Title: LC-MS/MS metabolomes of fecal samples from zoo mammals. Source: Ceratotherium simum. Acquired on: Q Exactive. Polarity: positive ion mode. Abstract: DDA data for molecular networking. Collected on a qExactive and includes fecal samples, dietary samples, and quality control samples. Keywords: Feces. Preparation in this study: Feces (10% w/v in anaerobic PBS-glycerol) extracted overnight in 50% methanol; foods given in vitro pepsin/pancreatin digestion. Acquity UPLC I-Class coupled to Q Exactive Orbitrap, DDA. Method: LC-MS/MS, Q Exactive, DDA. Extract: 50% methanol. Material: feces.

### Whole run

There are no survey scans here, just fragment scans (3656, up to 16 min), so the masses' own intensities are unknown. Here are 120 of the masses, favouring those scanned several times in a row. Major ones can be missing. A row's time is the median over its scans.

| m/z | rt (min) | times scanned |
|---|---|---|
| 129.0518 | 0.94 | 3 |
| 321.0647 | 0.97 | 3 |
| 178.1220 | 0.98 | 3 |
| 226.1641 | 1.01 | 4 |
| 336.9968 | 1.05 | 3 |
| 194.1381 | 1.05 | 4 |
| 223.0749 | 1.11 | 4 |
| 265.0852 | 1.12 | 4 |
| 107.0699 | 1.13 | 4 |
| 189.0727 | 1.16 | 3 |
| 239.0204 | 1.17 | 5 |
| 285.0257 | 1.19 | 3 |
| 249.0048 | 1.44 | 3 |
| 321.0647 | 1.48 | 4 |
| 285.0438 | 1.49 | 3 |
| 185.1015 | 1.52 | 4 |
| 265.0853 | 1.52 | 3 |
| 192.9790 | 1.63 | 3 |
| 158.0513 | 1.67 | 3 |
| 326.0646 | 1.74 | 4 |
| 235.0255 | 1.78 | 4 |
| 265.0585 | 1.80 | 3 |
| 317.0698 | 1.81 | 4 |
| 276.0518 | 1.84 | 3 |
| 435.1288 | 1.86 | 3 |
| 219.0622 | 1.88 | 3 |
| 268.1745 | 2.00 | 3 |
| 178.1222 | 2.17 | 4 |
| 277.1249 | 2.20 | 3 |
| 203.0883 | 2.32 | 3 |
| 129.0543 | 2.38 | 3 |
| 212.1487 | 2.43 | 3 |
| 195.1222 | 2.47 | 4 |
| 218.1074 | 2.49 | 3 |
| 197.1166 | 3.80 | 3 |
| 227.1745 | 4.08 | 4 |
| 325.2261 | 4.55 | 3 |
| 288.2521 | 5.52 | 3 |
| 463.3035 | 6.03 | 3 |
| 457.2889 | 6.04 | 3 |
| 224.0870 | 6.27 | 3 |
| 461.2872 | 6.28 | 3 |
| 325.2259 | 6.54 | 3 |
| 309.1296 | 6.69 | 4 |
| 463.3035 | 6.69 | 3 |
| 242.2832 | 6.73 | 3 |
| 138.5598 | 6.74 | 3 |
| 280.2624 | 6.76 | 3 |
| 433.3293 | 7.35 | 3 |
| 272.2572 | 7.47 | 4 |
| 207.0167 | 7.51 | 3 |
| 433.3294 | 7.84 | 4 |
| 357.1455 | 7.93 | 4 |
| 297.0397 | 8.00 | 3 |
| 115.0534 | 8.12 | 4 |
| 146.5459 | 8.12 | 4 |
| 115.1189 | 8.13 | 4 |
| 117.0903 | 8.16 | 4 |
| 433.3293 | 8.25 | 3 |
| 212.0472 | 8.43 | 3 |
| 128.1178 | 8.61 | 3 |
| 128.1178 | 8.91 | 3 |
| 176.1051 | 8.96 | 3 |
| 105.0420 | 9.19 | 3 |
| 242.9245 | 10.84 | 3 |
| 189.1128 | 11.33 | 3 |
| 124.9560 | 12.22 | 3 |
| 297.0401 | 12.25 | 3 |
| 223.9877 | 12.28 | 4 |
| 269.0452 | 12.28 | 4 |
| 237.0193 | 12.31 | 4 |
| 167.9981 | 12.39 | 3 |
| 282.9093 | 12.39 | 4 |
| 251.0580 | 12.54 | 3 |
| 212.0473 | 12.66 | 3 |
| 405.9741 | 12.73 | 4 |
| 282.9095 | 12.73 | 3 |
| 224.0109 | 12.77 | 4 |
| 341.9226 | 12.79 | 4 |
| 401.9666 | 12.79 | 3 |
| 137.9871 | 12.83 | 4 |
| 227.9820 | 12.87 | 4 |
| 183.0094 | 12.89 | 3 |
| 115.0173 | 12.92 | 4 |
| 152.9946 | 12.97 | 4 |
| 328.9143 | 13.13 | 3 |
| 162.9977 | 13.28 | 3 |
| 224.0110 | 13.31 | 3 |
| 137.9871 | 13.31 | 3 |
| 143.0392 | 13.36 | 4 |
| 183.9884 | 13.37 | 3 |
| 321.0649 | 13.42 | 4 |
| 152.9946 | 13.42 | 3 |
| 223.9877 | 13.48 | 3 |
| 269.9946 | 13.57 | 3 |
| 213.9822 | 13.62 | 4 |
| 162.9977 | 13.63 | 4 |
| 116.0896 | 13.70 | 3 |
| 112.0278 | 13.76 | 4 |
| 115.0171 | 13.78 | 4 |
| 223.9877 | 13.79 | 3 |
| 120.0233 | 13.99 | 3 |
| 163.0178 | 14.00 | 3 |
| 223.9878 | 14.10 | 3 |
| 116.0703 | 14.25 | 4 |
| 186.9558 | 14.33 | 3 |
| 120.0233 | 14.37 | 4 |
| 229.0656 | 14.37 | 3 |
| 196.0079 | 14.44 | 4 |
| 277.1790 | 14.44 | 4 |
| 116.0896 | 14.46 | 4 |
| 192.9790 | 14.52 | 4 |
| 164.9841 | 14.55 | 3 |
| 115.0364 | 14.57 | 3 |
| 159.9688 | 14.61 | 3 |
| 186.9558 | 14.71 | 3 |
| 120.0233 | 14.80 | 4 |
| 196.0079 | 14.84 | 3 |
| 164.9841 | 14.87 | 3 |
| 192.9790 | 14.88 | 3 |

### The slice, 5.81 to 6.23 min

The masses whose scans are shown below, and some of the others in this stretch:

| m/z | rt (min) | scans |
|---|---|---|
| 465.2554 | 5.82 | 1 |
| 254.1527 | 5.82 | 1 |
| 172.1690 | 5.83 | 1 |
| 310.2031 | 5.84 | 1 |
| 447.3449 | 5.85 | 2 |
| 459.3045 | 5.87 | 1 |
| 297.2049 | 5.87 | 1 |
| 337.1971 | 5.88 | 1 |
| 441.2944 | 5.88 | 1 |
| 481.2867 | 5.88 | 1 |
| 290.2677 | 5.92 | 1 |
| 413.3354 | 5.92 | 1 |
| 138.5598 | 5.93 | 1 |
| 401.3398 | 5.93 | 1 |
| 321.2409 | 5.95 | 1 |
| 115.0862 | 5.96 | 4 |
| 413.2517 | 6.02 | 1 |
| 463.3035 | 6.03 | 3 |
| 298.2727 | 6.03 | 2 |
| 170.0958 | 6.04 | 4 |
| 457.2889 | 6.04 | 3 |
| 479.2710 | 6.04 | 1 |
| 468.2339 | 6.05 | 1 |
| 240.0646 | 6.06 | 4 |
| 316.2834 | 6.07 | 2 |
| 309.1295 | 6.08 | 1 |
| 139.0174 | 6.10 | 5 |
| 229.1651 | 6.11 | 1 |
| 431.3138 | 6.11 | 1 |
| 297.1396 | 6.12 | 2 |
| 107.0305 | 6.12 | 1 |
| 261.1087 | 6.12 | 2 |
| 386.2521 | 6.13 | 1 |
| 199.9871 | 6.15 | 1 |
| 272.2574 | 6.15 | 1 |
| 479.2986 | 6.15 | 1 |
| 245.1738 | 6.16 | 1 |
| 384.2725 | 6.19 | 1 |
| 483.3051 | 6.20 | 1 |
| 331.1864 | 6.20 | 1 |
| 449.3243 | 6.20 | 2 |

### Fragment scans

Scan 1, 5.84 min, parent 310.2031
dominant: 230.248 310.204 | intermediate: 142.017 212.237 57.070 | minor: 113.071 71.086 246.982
Likely formula C14H31NO4S ([M+H]+, ion C14H32NO4S+). Class: Organic sulfuric acids and derivatives.
Fragment ions:
  57.070 C4H9+
  71.086 C5H11+
  142.017 C2H8NO4S+
  212.237 C14H30N+
  230.248 C14H32NO+
  310.204 C14H32NO4S+ (precursor)

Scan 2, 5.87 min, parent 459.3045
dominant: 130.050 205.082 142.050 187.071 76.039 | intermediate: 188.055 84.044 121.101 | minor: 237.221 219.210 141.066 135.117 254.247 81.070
Likely formula C23H42N2O7 ([M+H]+, ion C23H43N2O7+). Class: Carboxylic acids and derivatives.
Fragment ions:
  76.039 C2H6NO2+
  81.070 C6H9+
  84.044 C4H6NO+
  121.101 C9H13+
  130.050 C5H8NO3+
  135.117 C10H15+
  141.066 C6H9N2O2+
  142.050 C6H8NO3+
  187.071 C7H11N2O4+
  188.055 C7H10NO5+
  205.082 C7H13N2O5+
  219.210 C16H27+
  237.221 C16H29O+
  254.247 C16H32NO+

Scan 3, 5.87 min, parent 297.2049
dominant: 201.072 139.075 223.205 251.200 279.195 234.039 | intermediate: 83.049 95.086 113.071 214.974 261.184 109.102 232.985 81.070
The ion is C17H29O4+. A better scan would help confirm this.
Fragment ions:
  81.070 C6H9+
  83.049 C5H7O+
  95.086 C7H11+
  109.102 C8H13+
  139.075 C8H11O2+
  223.205 C15H27O+
  251.200 C16H27O2+
  261.184 C17H25O2+
  279.195 C17H27O3+

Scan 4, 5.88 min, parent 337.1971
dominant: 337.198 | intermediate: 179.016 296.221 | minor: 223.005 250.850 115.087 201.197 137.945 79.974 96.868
The ion is C17H30NaO5+. Another ion of the same compound would help confirm this.

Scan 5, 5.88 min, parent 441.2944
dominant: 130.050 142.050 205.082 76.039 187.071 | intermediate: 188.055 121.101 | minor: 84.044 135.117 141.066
Appears at about the same time as scan 2, and together they fit one molecule, C23H42N2O7, as [M+H]+ there and [M+H-H2O]+ here. That would make the ion C23H41N2O6+.
Fragment ions:
  76.039 C2H6NO2+
  84.044 C4H6NO+
  121.101 C9H13+
  130.050 C5H8NO3+
  135.117 C10H15+
  141.066 C6H9N2O2+
  142.050 C6H8NO3+
  187.071 C7H11N2O4+
  188.055 C7H10NO5+
  205.082 C7H13N2O5+

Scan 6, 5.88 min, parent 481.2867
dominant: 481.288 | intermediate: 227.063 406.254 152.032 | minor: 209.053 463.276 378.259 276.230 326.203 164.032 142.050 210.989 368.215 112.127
Comes out with scan 2, and together they fit one molecule, C23H42N2O7, as [M+H]+ there and [M+Na]+ here. That would make the ion C23H42N2NaO7+.
Fragment ions:
  142.050 C6H8NO3+
  152.032 C5H7NNaO3+
  164.032 C6H7NNaO3+
  209.053 C7H10N2NaO4+
  227.063 C7H12N2NaO5+
  276.230 C16H31NNaO+
  463.276 C23H40N2NaO6+
  481.288 C23H42N2NaO7+ (precursor)

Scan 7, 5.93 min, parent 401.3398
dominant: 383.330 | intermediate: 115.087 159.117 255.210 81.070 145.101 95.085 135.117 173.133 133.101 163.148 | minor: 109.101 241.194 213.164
The ion is C27H45O2+. Class: Steroids and steroid derivatives.
Fragment ions:
  81.070 C6H9+
  95.085 C7H11+
  109.101 C8H13+
  133.101 C10H13+
  135.117 C10H15+
  145.101 C11H13+
  159.117 C12H15+
  163.148 C12H19+
  173.133 C13H17+
  213.164 C16H21+
  241.194 C18H25+
  255.210 C19H27+
  383.330 C27H43O+

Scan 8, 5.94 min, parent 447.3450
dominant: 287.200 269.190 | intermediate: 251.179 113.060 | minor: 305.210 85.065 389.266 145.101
Ion formula probably C28H47O4+. Class: Steroids and steroid derivatives.
Fragment ions:
  85.065 C5H9O+
  113.060 C6H9O2+
  145.101 C11H13+
  287.200 C19H27O2+
  305.210 C19H29O3+

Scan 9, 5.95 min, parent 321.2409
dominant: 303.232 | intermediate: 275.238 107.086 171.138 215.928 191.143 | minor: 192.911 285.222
Likely formula C20H32O3 ([M+H]+, ion C20H33O3+).
Candidates for C20H32O3 [M+H]+, with the chance of each:
  6-Oxocativic acid, CC1=CC(=O)C2C(C)(C)CCCC2(C)C1CCC(C)CC(=O)O, p=16%
  12,15-Epoxy-13,14-dimethyloctadeca-12,14,16-trienoic acid, CC=Cc1oc(CCCCCCCCCCC(=O)O)c(C)c1C, p=8%
  other, p=76%
Fragment ions:
  107.086 C8H11+
  171.138 C10H19O2+
  191.143 C13H19O+
  285.222 C20H29O+
  303.232 C20H31O2+

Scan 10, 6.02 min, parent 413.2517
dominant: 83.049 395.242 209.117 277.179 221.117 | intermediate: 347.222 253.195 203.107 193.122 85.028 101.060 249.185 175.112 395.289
The ion is C22H37O7+.
Fragment ions:
  83.049 C5H7O+
  85.028 C4H5O2+
  101.060 C5H9O2+
  175.112 C12H15O+
  193.122 C12H17O2+
  203.107 C13H15O2+
  209.117 C12H17O3+
  221.117 C13H17O3+
  249.185 C16H25O2+
  253.195 C19H25+
  277.179 C17H25O3+
  347.222 C21H31O4+
  395.242 C22H35O6+

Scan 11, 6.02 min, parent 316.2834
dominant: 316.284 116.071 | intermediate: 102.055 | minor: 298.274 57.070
The ion is C18H38NO3+.
Fragment ions:
  57.070 C4H9+
  102.055 C4H8NO2+
  116.071 C5H10NO2+
  298.274 C18H36NO2+
  316.284 C18H38NO3+ (precursor)

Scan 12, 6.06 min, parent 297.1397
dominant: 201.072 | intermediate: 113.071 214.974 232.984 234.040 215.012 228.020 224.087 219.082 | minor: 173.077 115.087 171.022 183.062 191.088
Reads as metal adduct ion.

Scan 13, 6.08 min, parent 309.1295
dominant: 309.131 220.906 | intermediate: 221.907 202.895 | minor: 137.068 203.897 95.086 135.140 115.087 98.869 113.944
Fragments with one fitting formula: 115.087 C5H11N2O+, 95.086 C7H11+. No confident formula. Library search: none.

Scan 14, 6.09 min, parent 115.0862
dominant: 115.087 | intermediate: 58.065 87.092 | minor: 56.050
[M+H]+ of C5H10N2O; best candidate, uncertain: 1,3-Dimethyl-2-imidazolidinone, CN1CCN(C)C1=O.
Candidates for C5H10N2O [M+H]+, with the chance of each:
  1,3-Dimethyl-2-imidazolidinone, CN1CCN(C)C1=O, p=68%
  1-methylpiperazin-2-one, CN1CCNCC1=O, p=7%
  other, p=25%
Fragment ions:
  56.050 C3H6N+
  58.065 C3H8N+
  87.092 C4H11N2+
  115.087 C5H11N2O+ (precursor)

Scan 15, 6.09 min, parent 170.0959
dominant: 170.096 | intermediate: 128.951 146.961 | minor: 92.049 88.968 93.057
Ion formula probably C12H12N+.

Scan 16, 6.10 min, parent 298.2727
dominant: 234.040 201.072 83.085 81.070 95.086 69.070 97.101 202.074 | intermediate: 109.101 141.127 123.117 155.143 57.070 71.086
Likely formula C18H32O2 ([M+NH4]+, ion C18H36NO2+).
Fragment ions:
  57.070 C4H9+
  69.070 C5H9+
  71.086 C5H11+
  81.070 C6H9+
  83.085 C6H11+
  95.086 C7H11+
  97.101 C7H13+
  109.101 C8H13+
  123.117 C9H15+
  141.127 C9H17O+
  155.143 C10H19O+

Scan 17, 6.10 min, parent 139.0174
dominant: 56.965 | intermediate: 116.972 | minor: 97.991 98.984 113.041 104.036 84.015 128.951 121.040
Likely calcium adduct ion: CaC4H7N2O+.

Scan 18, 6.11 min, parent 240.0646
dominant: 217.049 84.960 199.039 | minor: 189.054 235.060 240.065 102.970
Likely calcium adduct ion: CaC8H14N3O3+.

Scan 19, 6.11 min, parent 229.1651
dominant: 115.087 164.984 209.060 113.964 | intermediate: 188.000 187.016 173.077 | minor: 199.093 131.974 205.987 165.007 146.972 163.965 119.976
The ion is C10H21N4O2+. A better scan would help confirm this. Some main peaks are unassigned, so the spectrum may be mixed.

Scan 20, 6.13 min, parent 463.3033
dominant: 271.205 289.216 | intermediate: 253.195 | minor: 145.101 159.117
Likely formula C27H42O6 ([M+H]+, ion C27H43O6+).
Fragment ions:
  145.101 C11H13+
  159.117 C12H15+
  253.195 C19H25+
  271.205 C19H27O+
  289.216 C19H29O2+

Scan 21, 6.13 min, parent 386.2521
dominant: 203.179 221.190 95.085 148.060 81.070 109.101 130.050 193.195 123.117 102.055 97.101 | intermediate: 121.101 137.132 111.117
The ion is C20H36NO6+. Class: Carboxylic acids and derivatives.
Fragment ions:
  81.070 C6H9+
  95.085 C7H11+
  97.101 C7H13+
  102.055 C4H8NO2+
  109.101 C8H13+
  111.117 C8H15+
  121.101 C9H13+
  123.117 C9H15+
  130.050 C5H8NO3+
  137.132 C10H17+
  148.060 C5H10NO4+
  193.195 C14H25+
  203.179 C15H23+
  221.190 C15H25O+

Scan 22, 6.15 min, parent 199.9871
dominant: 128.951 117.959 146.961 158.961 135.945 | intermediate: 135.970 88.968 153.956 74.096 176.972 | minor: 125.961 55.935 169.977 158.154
Reads as inorganic or metal-containing ion.

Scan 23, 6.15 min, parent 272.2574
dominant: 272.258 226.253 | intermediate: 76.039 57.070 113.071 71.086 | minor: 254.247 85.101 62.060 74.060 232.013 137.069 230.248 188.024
The ion is C16H34NO2+. Class: Carboxylic acids and derivatives.
Fragment ions:
  57.070 C4H9+
  62.060 C2H8NO+
  71.086 C5H11+
  74.060 C3H8NO+
  76.039 C2H6NO2+
  85.101 C6H13+
  226.253 C15H32N+
  230.248 C14H32NO+
  272.258 C16H34NO2+ (precursor)

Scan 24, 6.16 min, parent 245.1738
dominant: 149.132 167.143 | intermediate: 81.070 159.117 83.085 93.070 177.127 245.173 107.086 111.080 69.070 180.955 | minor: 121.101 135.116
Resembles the [M+H]+ spectrum of Dodecanedioic acid (O=C(O)CCCCCCCCCCC(=O)O, m/z 231.1591); the precursor differs by +CH2. (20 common, 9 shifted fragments) Ion C13H25O4+, neutral C13H24O4. Reads as one more CH2 (methylated form or homolog). The scaffold is a hypothesis.
Fragment ions:
  69.070 C5H9+
  81.070 C6H9+
  83.085 C6H11+
  93.070 C7H9+
  107.086 C8H11+
  111.080 C7H11O+
  121.101 C9H13+
  135.116 C10H15+
  149.132 C11H17+
  159.117 C12H15+
  167.143 C11H19O+
  177.127 C12H17O+
  245.173 C13H25O4+ (precursor)

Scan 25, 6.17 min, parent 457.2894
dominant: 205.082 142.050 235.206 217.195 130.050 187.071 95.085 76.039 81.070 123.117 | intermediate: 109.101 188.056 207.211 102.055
Ion formula probably C23H41N2O7+.
Fragment ions:
  76.039 C2H6NO2+
  81.070 C6H9+
  95.085 C7H11+
  102.055 C4H8NO2+
  109.101 C8H13+
  123.117 C9H15+
  130.050 C5H8NO3+
  142.050 C6H8NO3+
  187.071 C7H11N2O4+
  188.056 C7H10NO5+
  205.082 C7H13N2O5+
  207.211 C15H27+
  217.195 C16H25+
  235.206 C16H27O+

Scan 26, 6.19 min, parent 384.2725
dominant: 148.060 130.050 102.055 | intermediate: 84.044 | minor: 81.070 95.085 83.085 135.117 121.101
[M+H]+ of FA 16:1 amide of glutamic acid, C21H37NO5; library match, given at the level the spectrum supports. Class: N-acyl amide.
Fragment ions:
  81.070 C6H9+
  83.085 C6H11+
  84.044 C4H6NO+
  95.085 C7H11+
  102.055 C4H8NO2+
  121.101 C9H13+
  130.050 C5H8NO3+
  135.117 C10H15+
  148.060 C5H10NO4+

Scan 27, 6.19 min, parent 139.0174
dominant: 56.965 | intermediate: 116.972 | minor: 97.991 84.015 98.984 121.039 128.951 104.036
Likely calcium adduct ion: CaC4H7N2O+.

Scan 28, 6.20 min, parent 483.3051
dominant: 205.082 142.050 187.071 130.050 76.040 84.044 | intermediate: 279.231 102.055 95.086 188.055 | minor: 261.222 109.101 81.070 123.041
Likely formula C25H42N2O7 ([M+H]+, ion C25H43N2O7+). Class: Carboxylic acids and derivatives.
Fragment ions:
  76.040 C2H6NO2+
  81.070 C6H9+
  84.044 C4H6NO+
  95.086 C7H11+
  102.055 C4H8NO2+
  109.101 C8H13+
  130.050 C5H8NO3+
  142.050 C6H8NO3+
  187.071 C7H11N2O4+
  188.055 C7H10NO5+
  205.082 C7H13N2O5+
  261.222 C18H29O+

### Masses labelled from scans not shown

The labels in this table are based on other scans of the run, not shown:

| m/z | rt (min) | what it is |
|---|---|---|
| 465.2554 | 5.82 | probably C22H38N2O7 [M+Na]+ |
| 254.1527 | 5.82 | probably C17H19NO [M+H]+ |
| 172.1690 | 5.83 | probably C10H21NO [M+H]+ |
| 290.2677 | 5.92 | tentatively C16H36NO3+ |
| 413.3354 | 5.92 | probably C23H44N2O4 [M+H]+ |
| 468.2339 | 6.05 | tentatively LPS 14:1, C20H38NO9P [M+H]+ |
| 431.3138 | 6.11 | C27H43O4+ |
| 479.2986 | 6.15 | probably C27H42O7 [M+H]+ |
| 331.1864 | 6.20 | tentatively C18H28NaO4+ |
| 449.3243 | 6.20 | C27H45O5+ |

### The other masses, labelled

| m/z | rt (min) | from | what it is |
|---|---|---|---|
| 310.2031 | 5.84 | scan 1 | probably C14H31NO4S [M+H]+ |
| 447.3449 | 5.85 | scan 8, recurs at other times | tentatively C28H47O4+ (perhaps background, or a peak's tail) |
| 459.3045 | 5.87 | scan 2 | probably C23H42N2O7 [M+H]+ |
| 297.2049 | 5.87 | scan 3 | probably C17H29O4+ |
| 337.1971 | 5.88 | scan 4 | probably C17H30NaO5+ |
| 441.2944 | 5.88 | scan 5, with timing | probably [M+H-H2O]+ of the molecule that gives 459.3045 (C23H42N2O7) |
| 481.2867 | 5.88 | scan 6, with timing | probably [M+Na]+ of the molecule that gives 459.3045 (C23H42N2O7) |
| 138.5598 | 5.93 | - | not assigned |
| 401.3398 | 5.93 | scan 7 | C27H45O2+ |
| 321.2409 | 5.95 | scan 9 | probably C20H32O3 [M+H]+ |
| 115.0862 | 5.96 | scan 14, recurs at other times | tentatively 1,3-Dimethyl-2-imidazolidinone, C5H10N2O [M+H]+ (perhaps background, or a peak's tail) |
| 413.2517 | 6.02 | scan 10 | C22H37O7+ |
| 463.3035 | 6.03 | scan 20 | probably C27H42O6 [M+H]+ |
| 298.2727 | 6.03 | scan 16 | probably C18H32O2 [M+NH4]+ |
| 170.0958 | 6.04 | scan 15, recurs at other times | tentatively C12H12N+ (perhaps background, or a peak's tail) |
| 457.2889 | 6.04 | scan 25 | tentatively C23H41N2O7+ |
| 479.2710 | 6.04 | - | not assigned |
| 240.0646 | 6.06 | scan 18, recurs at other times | probably a calcium adduct ion (perhaps background, or a peak's tail) |
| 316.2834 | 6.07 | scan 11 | C18H38NO3+ |
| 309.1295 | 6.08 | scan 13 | not assigned |
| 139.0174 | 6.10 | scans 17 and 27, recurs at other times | probably a calcium adduct ion (perhaps background, or a peak's tail) |
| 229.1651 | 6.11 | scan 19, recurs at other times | probably C10H21N4O2+ (the spectrum may be mixed) (perhaps background, or a peak's tail) |
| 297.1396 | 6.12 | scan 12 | probably a metal adduct ion |
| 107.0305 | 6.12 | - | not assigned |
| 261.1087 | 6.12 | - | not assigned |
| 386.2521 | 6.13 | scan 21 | C20H36NO6+ |
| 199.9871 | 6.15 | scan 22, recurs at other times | probably an inorganic or metal-containing ion (perhaps background, or a peak's tail) |
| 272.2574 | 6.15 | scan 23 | C16H34NO2+ |
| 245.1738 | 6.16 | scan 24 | probably C13H24O4 [M+H]+ |
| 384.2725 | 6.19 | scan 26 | putatively FA 16:1 amide of glutamic acid, C21H37NO5 [M+H]+ |
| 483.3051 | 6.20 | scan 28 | probably C25H42N2O7 [M+H]+ |

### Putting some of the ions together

- At 5.87 min, 3 masses probably come from one molecule, C23H42N2O7: 459.3045 [M+H]+, 481.2867 [M+Na]+ and 441.2944 [M+H-H2O]+.